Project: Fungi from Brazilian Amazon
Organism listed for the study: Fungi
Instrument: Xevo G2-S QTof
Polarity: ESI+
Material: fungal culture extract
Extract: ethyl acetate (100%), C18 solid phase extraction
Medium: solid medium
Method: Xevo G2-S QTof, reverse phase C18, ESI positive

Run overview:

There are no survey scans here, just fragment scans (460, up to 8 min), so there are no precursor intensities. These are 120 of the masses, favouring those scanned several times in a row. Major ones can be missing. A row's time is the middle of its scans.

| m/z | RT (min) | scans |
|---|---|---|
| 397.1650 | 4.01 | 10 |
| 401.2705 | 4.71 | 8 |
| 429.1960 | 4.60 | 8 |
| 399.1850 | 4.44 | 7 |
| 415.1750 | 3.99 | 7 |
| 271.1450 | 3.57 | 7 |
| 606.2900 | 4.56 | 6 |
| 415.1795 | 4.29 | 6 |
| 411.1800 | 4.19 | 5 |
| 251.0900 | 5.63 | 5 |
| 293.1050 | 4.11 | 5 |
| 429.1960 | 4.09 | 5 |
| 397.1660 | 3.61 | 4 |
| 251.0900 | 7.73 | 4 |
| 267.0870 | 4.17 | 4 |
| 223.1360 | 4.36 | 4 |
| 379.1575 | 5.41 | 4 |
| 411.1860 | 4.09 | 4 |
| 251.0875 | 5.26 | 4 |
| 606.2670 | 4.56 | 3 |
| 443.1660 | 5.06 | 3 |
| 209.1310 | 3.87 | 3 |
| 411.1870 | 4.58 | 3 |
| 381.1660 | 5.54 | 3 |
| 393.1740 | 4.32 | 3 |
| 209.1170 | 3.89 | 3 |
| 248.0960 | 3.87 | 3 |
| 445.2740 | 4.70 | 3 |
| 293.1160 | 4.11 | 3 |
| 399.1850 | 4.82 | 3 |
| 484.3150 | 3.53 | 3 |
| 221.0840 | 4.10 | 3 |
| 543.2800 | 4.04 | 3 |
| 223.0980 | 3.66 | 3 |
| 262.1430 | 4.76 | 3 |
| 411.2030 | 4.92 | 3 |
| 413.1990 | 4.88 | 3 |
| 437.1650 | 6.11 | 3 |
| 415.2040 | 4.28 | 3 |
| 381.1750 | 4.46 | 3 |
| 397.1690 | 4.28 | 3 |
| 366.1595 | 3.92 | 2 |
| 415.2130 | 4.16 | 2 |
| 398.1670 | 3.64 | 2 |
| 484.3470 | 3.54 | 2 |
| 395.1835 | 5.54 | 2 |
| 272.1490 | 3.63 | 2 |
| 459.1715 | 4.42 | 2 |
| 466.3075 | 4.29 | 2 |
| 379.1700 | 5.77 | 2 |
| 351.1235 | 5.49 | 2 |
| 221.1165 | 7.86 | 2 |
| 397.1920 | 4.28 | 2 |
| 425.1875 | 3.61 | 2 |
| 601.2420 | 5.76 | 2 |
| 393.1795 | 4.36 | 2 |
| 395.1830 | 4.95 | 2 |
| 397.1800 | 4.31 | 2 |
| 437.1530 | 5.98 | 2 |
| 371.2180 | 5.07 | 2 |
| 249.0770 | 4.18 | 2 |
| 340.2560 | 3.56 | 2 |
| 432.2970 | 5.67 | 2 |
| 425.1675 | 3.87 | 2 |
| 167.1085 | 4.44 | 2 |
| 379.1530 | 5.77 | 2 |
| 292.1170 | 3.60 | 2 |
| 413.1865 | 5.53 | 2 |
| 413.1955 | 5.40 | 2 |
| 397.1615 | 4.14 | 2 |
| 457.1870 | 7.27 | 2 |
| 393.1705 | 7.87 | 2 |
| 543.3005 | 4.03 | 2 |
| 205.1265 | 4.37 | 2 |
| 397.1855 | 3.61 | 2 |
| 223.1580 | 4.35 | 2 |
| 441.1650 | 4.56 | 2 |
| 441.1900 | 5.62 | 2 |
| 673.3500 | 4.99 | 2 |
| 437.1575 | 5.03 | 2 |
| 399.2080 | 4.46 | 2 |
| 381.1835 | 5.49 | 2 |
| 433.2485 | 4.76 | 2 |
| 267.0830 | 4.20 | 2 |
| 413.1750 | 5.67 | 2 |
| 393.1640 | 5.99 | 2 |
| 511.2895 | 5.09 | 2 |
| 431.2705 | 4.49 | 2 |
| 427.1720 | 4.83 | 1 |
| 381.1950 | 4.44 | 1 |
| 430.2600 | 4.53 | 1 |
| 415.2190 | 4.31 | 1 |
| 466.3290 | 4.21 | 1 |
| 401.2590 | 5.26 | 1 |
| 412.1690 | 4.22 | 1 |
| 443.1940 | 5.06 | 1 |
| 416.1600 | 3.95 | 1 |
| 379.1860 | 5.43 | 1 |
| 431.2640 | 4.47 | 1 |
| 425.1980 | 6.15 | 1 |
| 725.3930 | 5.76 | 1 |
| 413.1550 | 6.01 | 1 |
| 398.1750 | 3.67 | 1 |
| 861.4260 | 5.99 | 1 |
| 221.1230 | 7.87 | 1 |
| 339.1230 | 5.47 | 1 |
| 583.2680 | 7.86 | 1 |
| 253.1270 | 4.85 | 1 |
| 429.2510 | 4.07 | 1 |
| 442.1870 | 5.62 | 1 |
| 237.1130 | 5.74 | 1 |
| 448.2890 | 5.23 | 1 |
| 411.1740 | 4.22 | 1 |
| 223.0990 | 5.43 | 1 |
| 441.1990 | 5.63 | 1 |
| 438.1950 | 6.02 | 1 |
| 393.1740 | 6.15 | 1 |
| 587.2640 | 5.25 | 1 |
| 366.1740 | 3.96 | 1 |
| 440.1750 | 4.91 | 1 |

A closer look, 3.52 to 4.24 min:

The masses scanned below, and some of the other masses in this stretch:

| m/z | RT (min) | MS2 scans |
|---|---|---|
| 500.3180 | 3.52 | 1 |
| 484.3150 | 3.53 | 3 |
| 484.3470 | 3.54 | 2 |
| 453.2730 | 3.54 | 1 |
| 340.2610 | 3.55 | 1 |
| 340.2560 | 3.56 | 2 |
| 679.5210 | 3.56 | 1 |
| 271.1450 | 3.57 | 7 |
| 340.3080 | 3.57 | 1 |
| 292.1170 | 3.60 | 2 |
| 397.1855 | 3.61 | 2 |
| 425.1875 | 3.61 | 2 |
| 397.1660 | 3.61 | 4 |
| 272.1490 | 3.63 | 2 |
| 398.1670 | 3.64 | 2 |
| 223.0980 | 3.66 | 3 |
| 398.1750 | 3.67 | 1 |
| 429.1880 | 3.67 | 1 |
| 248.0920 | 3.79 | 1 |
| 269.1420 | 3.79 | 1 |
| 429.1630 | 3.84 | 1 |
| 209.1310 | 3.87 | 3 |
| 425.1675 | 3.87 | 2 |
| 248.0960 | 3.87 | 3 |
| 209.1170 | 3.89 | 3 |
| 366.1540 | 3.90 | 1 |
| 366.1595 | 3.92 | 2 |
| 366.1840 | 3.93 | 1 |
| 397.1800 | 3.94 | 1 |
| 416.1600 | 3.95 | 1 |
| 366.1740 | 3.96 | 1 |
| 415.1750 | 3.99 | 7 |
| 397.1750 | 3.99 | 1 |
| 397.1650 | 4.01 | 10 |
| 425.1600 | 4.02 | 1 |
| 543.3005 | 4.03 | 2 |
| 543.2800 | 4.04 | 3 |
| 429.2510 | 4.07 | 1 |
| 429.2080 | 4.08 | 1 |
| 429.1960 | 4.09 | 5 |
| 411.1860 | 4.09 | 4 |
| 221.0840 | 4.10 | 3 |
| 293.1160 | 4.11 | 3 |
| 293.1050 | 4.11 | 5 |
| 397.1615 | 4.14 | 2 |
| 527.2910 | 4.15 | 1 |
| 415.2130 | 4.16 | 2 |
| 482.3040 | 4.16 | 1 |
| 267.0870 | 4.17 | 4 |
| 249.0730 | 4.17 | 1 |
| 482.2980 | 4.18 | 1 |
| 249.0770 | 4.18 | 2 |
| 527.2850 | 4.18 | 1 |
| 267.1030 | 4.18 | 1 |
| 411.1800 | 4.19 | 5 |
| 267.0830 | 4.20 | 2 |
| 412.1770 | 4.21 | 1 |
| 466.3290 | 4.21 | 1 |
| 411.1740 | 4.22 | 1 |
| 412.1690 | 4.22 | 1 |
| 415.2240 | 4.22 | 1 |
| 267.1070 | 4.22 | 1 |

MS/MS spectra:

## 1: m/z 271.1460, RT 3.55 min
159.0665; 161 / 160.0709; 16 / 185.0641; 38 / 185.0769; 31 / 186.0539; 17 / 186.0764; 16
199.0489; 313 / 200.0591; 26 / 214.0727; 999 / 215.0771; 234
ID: [M+H]+ of C16H18N2O2, probably Quinolactacin A, CCC(C)C1N=C(O)c2c1n(C)c1ccccc1c2=O. Estimated probability 0.88. Likely class: Quinolines and derivatives.
Peaks:
  199.0489 = C11H7N2O2+ (loss of C5H12)
Candidates for C16H18N2O2 [M+H]+, with the chance of each:
  88% Quinolactacin A, CCC(C)C1N=C(O)c2c1n(C)c1ccccc1c2=O
  3% Quinolactacin E, CC(C)CC1NC(=O)c2c1n(C)c1ccccc1c2=O
  9% none of these

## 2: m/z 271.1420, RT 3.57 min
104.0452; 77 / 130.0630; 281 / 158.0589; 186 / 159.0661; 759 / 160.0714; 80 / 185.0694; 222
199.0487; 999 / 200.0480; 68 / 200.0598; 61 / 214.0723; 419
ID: Best ion formula, uncertain: C16H19N2O2+. Estimated probability 0.51.
Peaks:
  158.0589 = C10H8NO+ (loss of C6H11NO)
  185.0694 = C11H9N2O+ (loss of C5H10O)
  199.0487 = C11H7N2O2+ (loss of C5H12)

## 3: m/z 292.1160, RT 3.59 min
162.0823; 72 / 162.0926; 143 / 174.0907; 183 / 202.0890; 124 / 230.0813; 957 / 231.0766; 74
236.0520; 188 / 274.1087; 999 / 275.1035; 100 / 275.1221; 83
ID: Ion C15H18NO5+, likely [M+H]+ of C15H17NO5; structure open. Estimated probability 0.74.
Peaks:
  162.0926 = C10H12NO+ (loss of C5H6O4)
  174.0907 = C11H12NO+ (loss of C4H6O4)
  230.0813 = C13H12NO3+ (loss of C2H6O2)
  274.1087 = C15H16NO4+ (loss of H2O)

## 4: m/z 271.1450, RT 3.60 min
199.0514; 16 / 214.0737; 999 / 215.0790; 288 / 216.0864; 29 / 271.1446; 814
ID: [M+H]+ of C16H18N2O2, probably Quinolactacin A, CCC(C)C1N=C(O)c2c1n(C)c1ccccc1c2=O. Estimated probability 0.89. Likely class: Quinolines and derivatives.
Candidates for C16H18N2O2 [M+H]+, with the chance of each:
  89% Quinolactacin A, CCC(C)C1N=C(O)c2c1n(C)c1ccccc1c2=O
  3% Quinolactacin E, CC(C)CC1NC(=O)c2c1n(C)c1ccccc1c2=O
  8% none of these

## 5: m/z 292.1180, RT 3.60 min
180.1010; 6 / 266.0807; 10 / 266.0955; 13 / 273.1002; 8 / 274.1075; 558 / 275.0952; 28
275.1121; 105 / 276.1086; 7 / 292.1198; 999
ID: Ion C15H18NO5+, likely [M+H]+ of C15H17NO5; structure open. A better scan would help confirm this. Estimated probability 0.72.
Peaks:
  274.1075 = C15H16NO4+ (loss of H2O)
  292.1198 = C15H18NO5+ (precursor)

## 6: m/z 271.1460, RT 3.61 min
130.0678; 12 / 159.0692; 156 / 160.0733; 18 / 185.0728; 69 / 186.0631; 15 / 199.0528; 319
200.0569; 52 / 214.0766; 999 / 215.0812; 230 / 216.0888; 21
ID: [M+H]+ of C16H18N2O2, probably Quinolactacin A, CCC(C)C1N=C(O)c2c1n(C)c1ccccc1c2=O. Much of the strong signal is not assigned to this ion.

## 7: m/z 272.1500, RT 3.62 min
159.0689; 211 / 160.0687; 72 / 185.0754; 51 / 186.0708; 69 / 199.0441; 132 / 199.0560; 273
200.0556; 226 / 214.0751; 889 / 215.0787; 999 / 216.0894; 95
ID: Best ion formula, uncertain: C17H22NS+.

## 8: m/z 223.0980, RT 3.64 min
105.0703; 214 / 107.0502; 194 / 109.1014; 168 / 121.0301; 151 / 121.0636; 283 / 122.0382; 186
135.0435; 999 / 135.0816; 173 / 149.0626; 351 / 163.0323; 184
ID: The ion is C12H15O4+. Estimated probability 0.96.
Peaks:
  105.0703 = C8H9+ (loss of C4H6O4)
  107.0502 = C7H7O+ (loss of C5H8O3)
  109.1014 = C8H13+ (loss of C4H2O4)
  121.0301 = C7H5O2+ (loss of C5H10O2)
  121.0636 = C8H9O+ (loss of C4H6O3)
  135.0435 = C8H7O2+ (loss of C4H8O2)
  135.0816 = C9H11O+ (loss of C3H4O3)

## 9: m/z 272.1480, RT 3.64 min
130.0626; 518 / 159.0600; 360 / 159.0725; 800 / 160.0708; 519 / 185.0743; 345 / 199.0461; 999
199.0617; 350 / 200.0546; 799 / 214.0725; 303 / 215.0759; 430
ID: Best ion formula, uncertain: C16H19N2O2+. The selected precursor is its M+1 isotope peak.

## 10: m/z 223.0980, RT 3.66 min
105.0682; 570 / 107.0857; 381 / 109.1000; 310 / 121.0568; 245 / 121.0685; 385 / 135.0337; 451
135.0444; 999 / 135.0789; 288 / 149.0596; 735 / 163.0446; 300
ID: Best ion formula, uncertain: C12H15O4+. Much of the strong signal is not assigned to this ion.

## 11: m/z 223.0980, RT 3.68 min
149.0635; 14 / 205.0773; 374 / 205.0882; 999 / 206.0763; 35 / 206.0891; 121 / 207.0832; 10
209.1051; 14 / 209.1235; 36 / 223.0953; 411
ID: Best ion formula, uncertain: C12H15O4+. A better scan would help confirm this. Estimated probability 0.82.
Peaks:
  205.0882 = C12H13O3+ (loss of H2O)
  223.0953 = C12H15O4+ (precursor)

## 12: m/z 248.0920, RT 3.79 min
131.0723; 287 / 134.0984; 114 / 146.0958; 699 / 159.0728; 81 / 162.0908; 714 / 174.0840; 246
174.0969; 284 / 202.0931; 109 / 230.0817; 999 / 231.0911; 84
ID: Best ion formula, uncertain: C13H14NO4+. Estimated probability 0.82.
Peaks:
  146.0958 = C10H12N+ (loss of C3H2O4)
  162.0908 = C10H12NO+ (loss of C3H2O3)
  230.0817 = C13H12NO3+ (loss of H2O)

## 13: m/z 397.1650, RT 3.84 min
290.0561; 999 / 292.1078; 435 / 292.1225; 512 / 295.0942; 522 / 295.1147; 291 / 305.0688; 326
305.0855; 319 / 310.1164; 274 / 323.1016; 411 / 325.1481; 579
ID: Best ion formula, uncertain: C23H25O6+. A better scan would help confirm this. Much of the strong signal is not assigned to this ion.

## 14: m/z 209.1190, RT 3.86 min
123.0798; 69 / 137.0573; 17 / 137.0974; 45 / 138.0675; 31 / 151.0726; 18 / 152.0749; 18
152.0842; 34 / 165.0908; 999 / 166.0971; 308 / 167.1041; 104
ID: Ion C12H17O3+, likely [M+H]+ of C12H16O3; structure open. Estimated probability 0.78.
Peaks:
  123.0798 = C8H11O+ (loss of C4H6O2)
  137.0974 = C9H13O+ (loss of C3H4O2)
  165.0908 = C10H13O2+ (loss of C2H4O)

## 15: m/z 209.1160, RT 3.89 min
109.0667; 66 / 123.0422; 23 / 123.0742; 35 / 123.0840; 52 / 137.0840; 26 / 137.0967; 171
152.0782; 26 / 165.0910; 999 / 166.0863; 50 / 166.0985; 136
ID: Ion C12H17O3+, likely [M+H]+ of C12H16O3; structure open. Estimated probability 0.76.
Peaks:
  137.0967 = C9H13O+ (loss of C3H4O2)
  165.0910 = C10H13O2+ (loss of C2H4O)

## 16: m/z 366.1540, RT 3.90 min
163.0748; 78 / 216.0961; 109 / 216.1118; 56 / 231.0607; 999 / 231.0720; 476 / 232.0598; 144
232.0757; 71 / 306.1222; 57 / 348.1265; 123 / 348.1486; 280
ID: Best ion formula, uncertain: C18H24NO7+. This spectrum alone may not be enough to confirm it. Much of the strong signal is not assigned to this ion.

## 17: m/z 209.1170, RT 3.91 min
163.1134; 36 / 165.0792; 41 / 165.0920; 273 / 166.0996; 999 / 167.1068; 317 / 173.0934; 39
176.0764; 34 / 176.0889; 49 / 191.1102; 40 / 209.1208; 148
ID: Ion C12H17O3+, likely [M+H]+ of C12H16O3; structure open. Estimated probability 0.75.
Peaks:
  165.0920 = C10H13O2+ (loss of C2H4O)
  167.1068 = C10H15O2+ (loss of C2H2O)
Candidates for C12H16O3 [M+H]+, with the chance of each:
  20% Isopenicilliode C, CC(=O)C(C)c1oc(C)c(C)c(=O)c1C
  80% none of these

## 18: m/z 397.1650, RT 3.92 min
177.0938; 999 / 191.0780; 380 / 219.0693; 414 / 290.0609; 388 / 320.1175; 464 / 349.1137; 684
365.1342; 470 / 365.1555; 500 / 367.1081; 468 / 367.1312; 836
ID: Best ion formula, uncertain: C23H25O6+. A better scan would help confirm this. Much of the strong signal is not assigned to this ion.

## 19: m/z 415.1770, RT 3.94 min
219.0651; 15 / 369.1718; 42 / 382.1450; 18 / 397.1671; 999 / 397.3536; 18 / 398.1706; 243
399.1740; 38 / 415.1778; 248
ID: Best ion formula, uncertain: C23H27O7+. This ion alone may not settle the call. Estimated probability 0.52.
Peaks:
  369.1718 = C22H25O5+ (loss of CH2O2)
  397.1671 = C23H25O6+ (loss of H2O)
  415.1778 = C23H27O7+ (precursor)

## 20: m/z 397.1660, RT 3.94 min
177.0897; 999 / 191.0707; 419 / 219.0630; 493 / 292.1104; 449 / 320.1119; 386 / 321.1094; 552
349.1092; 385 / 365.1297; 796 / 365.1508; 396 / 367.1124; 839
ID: Best ion formula, uncertain: C23H25O6+. A better scan would help confirm this. Estimated probability 0.74.
Peaks:
  177.0897 = C11H13O2+
  191.0707 = C11H11O3+
  219.0630 = C12H11O4+ (loss of C11H14O2)
  321.1094 = C20H17O4+ (loss of C3H8O2)
  349.1092 = C21H17O5+

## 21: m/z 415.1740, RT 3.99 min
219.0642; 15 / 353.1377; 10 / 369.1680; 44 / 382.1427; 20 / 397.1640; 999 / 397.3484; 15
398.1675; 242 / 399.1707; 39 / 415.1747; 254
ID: Best ion formula, uncertain: C23H27O7+. This ion alone may not settle the call. Estimated probability 0.74.
Peaks:
  369.1680 = C22H25O5+ (loss of CH2O2)
  397.1640 = C23H25O6+ (loss of H2O)
  415.1747 = C23H27O7+ (precursor)

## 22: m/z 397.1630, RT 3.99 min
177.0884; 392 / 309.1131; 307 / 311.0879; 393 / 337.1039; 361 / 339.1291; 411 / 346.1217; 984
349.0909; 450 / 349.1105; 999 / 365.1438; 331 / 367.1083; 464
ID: Best ion formula, uncertain: C23H25O6+. A better scan would help confirm this. Much of the strong signal is not assigned to this ion.

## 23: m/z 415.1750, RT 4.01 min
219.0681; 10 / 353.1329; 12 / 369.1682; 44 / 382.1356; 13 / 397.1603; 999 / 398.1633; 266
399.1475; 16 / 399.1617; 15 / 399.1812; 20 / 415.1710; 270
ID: Best ion formula, uncertain: C23H27O7+. This ion alone may not settle the call. Estimated probability 0.75.
Peaks:
  369.1682 = C22H25O5+ (loss of CH2O2)
  397.1603 = C23H25O6+ (loss of H2O)
  415.1710 = C23H27O7+ (precursor)

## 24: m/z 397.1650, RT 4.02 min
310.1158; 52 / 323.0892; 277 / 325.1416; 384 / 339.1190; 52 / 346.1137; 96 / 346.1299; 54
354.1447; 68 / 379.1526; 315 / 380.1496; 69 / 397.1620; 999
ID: Best ion formula, uncertain: C23H25O6+. Estimated probability 0.81.
Peaks:
  323.0892 = C19H15O5+ (loss of C4H10O)
  325.1416 = C20H21O4+ (loss of C3H4O2)
  339.1190 = C20H19O5+ (loss of C3H6O)
  379.1526 = C23H23O5+ (loss of H2O)
  397.1620 = C23H25O6+ (precursor)

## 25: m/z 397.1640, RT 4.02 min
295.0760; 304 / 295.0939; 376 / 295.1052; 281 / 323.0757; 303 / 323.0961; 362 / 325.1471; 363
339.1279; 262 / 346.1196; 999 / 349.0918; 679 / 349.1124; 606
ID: Best ion formula, uncertain: C23H25O6+. A better scan would help confirm this. Much of the strong signal is not assigned to this ion.

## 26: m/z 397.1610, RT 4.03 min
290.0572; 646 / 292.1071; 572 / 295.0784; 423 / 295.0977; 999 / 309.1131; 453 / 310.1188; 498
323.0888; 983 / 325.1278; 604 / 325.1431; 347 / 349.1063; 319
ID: Best ion formula, uncertain: C23H25O6+. A better scan would help confirm this. Estimated probability 0.79.
Peaks:
  295.0784 = C21H11O2+
  295.0977 = C18H15O4+ (loss of C5H10O2)
  309.1131 = C19H17O4+ (loss of C4H8O2)
  323.0888 = C19H15O5+ (loss of C4H10O)
  325.1431 = C20H21O4+ (loss of C3H4O2)
  349.1063 = C21H17O5+

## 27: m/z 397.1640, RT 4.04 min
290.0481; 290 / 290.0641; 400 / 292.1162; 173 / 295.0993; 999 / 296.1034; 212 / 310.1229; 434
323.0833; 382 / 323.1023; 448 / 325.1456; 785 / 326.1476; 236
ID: Best ion formula, uncertain: C23H25O6+. A better scan would help confirm this. Much of the strong signal is not assigned to this ion.

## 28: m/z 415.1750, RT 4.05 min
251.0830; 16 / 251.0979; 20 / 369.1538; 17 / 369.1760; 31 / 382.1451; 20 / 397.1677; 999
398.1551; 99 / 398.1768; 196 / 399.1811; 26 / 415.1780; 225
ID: Best ion formula, uncertain: C23H27O7+. This ion alone may not settle the call. Estimated probability 0.75.
Peaks:
  397.1677 = C23H25O6+ (loss of H2O)
  415.1780 = C23H27O7+ (precursor)

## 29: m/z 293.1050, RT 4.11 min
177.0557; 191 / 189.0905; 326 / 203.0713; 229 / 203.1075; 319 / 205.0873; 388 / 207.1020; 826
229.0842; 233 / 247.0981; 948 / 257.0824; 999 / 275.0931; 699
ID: Ion C15H17O6+, likely [M+H]+ of C15H16O6; structure open. Estimated probability 0.95.
Peaks:
  177.0557 = C10H9O3+ (loss of C5H8O3)
  189.0905 = C12H13O2+ (loss of C3H4O4)
  203.0713 = C12H11O3+ (loss of C3H6O3)
  203.1075 = C13H15O2+ (loss of C2H2O4)
  205.0873 = C12H13O3+ (loss of C3H4O3)
  207.1020 = C12H15O3+ (loss of C3H2O3)
  229.0842 = C14H13O3+ (loss of CH2O2 + H2O)
  247.0981 = C14H15O4+ (loss of CH2O2)
  257.0824 = C15H13O4+ (loss of 2 H2O)
  275.0931 = C15H15O5+ (loss of H2O)

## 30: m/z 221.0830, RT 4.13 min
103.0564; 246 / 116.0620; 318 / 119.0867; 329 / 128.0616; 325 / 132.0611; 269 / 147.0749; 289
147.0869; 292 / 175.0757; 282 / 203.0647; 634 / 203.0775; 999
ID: Best ion formula, uncertain: C12H13O4+. Much of the strong signal is not assigned to this ion.

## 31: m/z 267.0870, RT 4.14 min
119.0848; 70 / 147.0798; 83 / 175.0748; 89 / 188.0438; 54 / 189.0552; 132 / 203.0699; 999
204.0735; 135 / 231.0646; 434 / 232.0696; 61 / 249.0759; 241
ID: The ion is C13H15O6+. A better scan would help confirm this. Estimated probability 0.91.
Peaks:
  119.0848 = C9H11+ (loss of C4H4O6)
  147.0798 = C10H11O+ (loss of C3H4O5)
  175.0748 = C11H11O2+ (loss of C2H4O4)
  189.0552 = C11H9O3+ (loss of C2H6O3)
  203.0699 = C12H11O3+ (loss of CH2O2 + H2O)
  231.0646 = C13H11O4+ (loss of 2 H2O)
  249.0759 = C13H13O5+ (loss of H2O)

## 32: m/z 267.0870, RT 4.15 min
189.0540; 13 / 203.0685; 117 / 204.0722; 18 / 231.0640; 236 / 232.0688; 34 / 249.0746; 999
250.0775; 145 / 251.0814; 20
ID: Ion C13H15O6+, likely [M+H]+ of C13H14O6; structure open. Estimated probability 0.96.
Peaks:
  203.0685 = C12H11O3+ (loss of CH2O2 + H2O)
  231.0640 = C13H11O4+ (loss of 2 H2O)
  249.0746 = C13H13O5+ (loss of H2O)

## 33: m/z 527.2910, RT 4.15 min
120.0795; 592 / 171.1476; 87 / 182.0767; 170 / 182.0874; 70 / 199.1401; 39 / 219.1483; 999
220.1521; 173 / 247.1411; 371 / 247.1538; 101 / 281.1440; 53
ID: [M+H]+ of C28H38N4O6; a weak lead is Bilaid B, CC(C)C(NC(=O)C(N)Cc1ccccc1)C(=O)NC(C(=O)NC(Cc1ccc(O)cc1)C(=O)O)C(C)C or something close to it. Estimated probability 0.60. Likely class: Carboxylic acids and derivatives.
Peaks:
  120.0795 = C8H10N+
  171.1476 = C9H19N2O+
  182.0767 = C4H12N3O5+
  219.1483 = C13H19N2O+
  247.1411 = C9H19N4O4+
  281.1440 = C9H21N4O6+

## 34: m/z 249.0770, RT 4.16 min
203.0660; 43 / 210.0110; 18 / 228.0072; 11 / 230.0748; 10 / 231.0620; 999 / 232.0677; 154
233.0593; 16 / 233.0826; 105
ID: Appears at about the same time as scan 32, and the two masses fit one molecule, C13H14O6, as [M+H]+ there and [M+H-H2O]+ here. So this ion is probably C13H13O5+.

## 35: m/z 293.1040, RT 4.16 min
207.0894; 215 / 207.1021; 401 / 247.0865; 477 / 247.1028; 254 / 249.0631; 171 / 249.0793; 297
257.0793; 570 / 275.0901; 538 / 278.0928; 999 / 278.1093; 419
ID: The ion is C15H17O6+. A better scan would help confirm this. Much of the strong signal is not assigned to this ion.

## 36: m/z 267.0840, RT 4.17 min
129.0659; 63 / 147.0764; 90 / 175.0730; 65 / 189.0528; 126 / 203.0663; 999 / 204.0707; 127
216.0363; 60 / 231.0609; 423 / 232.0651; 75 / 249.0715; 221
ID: The ion is C13H15O6+. Much of the strong signal is not assigned to this ion.

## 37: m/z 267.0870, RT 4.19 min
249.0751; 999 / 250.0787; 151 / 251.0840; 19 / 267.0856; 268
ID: Ion C13H15O6+, likely [M+H]+ of C13H14O6; structure open. Estimated probability 0.72.
Peaks:
  249.0751 = C13H13O5+ (loss of H2O)
  267.0856 = C13H15O6+ (precursor)

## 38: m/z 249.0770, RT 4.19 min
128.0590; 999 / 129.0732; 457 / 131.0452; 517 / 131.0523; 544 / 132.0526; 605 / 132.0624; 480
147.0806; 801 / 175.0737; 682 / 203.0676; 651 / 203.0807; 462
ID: Comes out with scan 32, and together they fit one molecule, C13H14O6, as [M+H]+ there and [M+H-H2O]+ here. That would make the ion C13H13O5+.

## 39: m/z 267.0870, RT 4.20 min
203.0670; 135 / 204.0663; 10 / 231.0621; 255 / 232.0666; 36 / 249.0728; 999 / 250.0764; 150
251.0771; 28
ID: Ion C13H15O6+, likely [M+H]+ of C13H14O6; structure open. Estimated probability 0.96.
Peaks:
  249.0728 = C13H13O5+ (loss of H2O)

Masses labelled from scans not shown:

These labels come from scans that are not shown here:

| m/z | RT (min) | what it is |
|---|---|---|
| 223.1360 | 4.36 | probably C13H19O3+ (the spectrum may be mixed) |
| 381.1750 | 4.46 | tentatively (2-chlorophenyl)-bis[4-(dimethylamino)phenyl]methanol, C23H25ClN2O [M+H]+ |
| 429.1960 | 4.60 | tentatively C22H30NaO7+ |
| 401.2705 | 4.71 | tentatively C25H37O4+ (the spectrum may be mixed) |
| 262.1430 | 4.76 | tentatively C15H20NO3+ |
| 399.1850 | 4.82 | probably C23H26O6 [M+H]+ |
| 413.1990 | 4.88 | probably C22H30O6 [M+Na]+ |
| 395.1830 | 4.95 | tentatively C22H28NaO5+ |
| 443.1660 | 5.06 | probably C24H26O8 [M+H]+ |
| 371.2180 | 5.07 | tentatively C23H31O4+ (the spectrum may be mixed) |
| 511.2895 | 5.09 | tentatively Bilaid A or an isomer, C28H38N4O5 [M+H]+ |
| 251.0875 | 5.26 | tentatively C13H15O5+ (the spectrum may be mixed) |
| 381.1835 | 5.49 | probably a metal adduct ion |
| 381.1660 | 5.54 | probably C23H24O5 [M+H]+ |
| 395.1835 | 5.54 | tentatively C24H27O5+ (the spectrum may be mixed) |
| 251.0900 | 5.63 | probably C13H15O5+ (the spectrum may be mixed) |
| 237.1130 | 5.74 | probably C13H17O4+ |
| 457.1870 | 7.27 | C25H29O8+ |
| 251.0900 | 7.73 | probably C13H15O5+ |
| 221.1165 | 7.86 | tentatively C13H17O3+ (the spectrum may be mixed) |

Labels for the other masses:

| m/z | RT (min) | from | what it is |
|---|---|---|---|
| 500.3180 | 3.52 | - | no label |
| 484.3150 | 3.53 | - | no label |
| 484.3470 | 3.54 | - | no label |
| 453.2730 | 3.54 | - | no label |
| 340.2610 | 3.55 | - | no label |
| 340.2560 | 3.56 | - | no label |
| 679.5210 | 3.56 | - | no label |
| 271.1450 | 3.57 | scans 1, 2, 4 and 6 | likely Quinolactacin A, C16H18N2O2 [M+H]+ |
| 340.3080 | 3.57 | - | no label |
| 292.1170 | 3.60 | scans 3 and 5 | probably C15H17NO5 [M+H]+ |
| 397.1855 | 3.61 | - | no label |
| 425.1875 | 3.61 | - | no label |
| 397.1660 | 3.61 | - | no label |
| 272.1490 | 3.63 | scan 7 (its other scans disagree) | tentatively C17H22NS+ |
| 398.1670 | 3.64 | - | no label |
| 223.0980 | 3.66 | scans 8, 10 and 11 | C12H15O4+ |
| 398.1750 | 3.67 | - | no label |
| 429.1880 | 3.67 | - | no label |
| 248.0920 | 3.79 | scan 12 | tentatively C13H14NO4+ |
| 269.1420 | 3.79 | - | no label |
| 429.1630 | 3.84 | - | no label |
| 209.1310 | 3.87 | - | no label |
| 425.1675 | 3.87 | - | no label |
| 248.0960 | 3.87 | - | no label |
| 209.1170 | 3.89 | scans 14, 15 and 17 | probably C12H16O3 [M+H]+ |
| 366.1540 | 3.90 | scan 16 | tentatively C18H24NO7+ (the spectrum may be mixed) |
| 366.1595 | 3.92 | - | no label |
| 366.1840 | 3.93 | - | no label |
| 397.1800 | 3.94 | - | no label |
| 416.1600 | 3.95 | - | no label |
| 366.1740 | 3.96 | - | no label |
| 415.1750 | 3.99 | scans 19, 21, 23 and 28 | tentatively C23H27O7+ |
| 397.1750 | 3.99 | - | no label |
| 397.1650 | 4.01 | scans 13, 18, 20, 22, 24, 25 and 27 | tentatively C23H25O6+ (the spectrum may be mixed) |
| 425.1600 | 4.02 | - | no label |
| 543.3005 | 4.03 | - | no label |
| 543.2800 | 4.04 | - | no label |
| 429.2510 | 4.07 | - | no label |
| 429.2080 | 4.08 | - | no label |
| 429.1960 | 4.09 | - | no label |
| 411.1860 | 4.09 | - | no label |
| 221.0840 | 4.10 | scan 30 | tentatively C12H13O4+ (the spectrum may be mixed) |
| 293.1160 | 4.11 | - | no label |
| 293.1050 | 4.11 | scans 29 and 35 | probably C15H16O6 [M+H]+ |
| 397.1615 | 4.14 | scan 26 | tentatively C23H25O6+ |
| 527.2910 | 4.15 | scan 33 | tentatively Bilaid B or an isomer, C28H38N4O6 [M+H]+ |
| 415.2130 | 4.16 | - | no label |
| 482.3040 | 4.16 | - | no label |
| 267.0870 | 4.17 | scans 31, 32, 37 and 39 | probably C13H14O6 [M+H]+ |
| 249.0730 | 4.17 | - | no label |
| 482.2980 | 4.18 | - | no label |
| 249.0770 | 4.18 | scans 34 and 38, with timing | probably [M+H-H2O]+ of the molecule that gives 267.0870 (C13H14O6) |
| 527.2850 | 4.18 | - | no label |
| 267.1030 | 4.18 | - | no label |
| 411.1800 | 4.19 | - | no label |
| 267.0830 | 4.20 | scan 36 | probably C13H15O6+ (the spectrum may be mixed) |
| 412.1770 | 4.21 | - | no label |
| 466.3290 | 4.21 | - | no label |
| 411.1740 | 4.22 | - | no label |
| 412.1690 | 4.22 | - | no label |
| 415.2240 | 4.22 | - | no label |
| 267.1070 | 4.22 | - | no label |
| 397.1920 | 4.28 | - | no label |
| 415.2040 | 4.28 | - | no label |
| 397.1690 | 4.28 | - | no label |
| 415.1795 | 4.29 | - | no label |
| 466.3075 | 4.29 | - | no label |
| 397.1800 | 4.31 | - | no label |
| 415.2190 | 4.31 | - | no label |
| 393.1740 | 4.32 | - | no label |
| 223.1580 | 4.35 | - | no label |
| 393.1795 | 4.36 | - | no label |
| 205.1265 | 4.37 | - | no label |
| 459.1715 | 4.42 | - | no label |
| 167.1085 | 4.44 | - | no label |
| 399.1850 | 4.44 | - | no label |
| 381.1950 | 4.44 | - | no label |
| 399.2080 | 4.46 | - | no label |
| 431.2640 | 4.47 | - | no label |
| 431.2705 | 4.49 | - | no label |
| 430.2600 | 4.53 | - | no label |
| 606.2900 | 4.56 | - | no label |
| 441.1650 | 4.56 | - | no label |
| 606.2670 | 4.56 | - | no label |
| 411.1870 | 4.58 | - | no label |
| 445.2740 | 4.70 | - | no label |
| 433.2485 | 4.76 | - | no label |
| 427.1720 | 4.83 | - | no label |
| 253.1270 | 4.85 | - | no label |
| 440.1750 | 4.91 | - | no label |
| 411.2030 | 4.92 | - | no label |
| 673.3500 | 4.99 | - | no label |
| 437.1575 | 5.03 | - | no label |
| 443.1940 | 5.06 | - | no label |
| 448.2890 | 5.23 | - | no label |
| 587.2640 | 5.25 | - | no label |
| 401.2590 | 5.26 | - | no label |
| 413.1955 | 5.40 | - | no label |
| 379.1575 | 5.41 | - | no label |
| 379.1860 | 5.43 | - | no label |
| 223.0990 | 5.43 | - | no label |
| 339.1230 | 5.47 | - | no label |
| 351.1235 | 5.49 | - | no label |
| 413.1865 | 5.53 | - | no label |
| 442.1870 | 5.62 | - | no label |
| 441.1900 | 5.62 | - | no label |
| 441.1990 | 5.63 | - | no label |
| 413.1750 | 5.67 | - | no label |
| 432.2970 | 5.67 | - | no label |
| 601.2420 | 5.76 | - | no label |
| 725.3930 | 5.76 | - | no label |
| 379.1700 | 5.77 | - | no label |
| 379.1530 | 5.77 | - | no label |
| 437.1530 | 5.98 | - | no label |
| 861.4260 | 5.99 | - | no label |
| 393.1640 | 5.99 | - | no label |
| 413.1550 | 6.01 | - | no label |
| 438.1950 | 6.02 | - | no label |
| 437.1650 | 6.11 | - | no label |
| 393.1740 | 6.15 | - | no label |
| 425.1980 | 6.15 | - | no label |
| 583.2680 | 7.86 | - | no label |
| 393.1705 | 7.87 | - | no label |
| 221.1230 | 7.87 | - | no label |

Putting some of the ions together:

- At 4.17 min, 2 masses probably come from one molecule, C13H14O6: 267.0870 [M+H]+ and 249.0770 [M+H-H2O]+.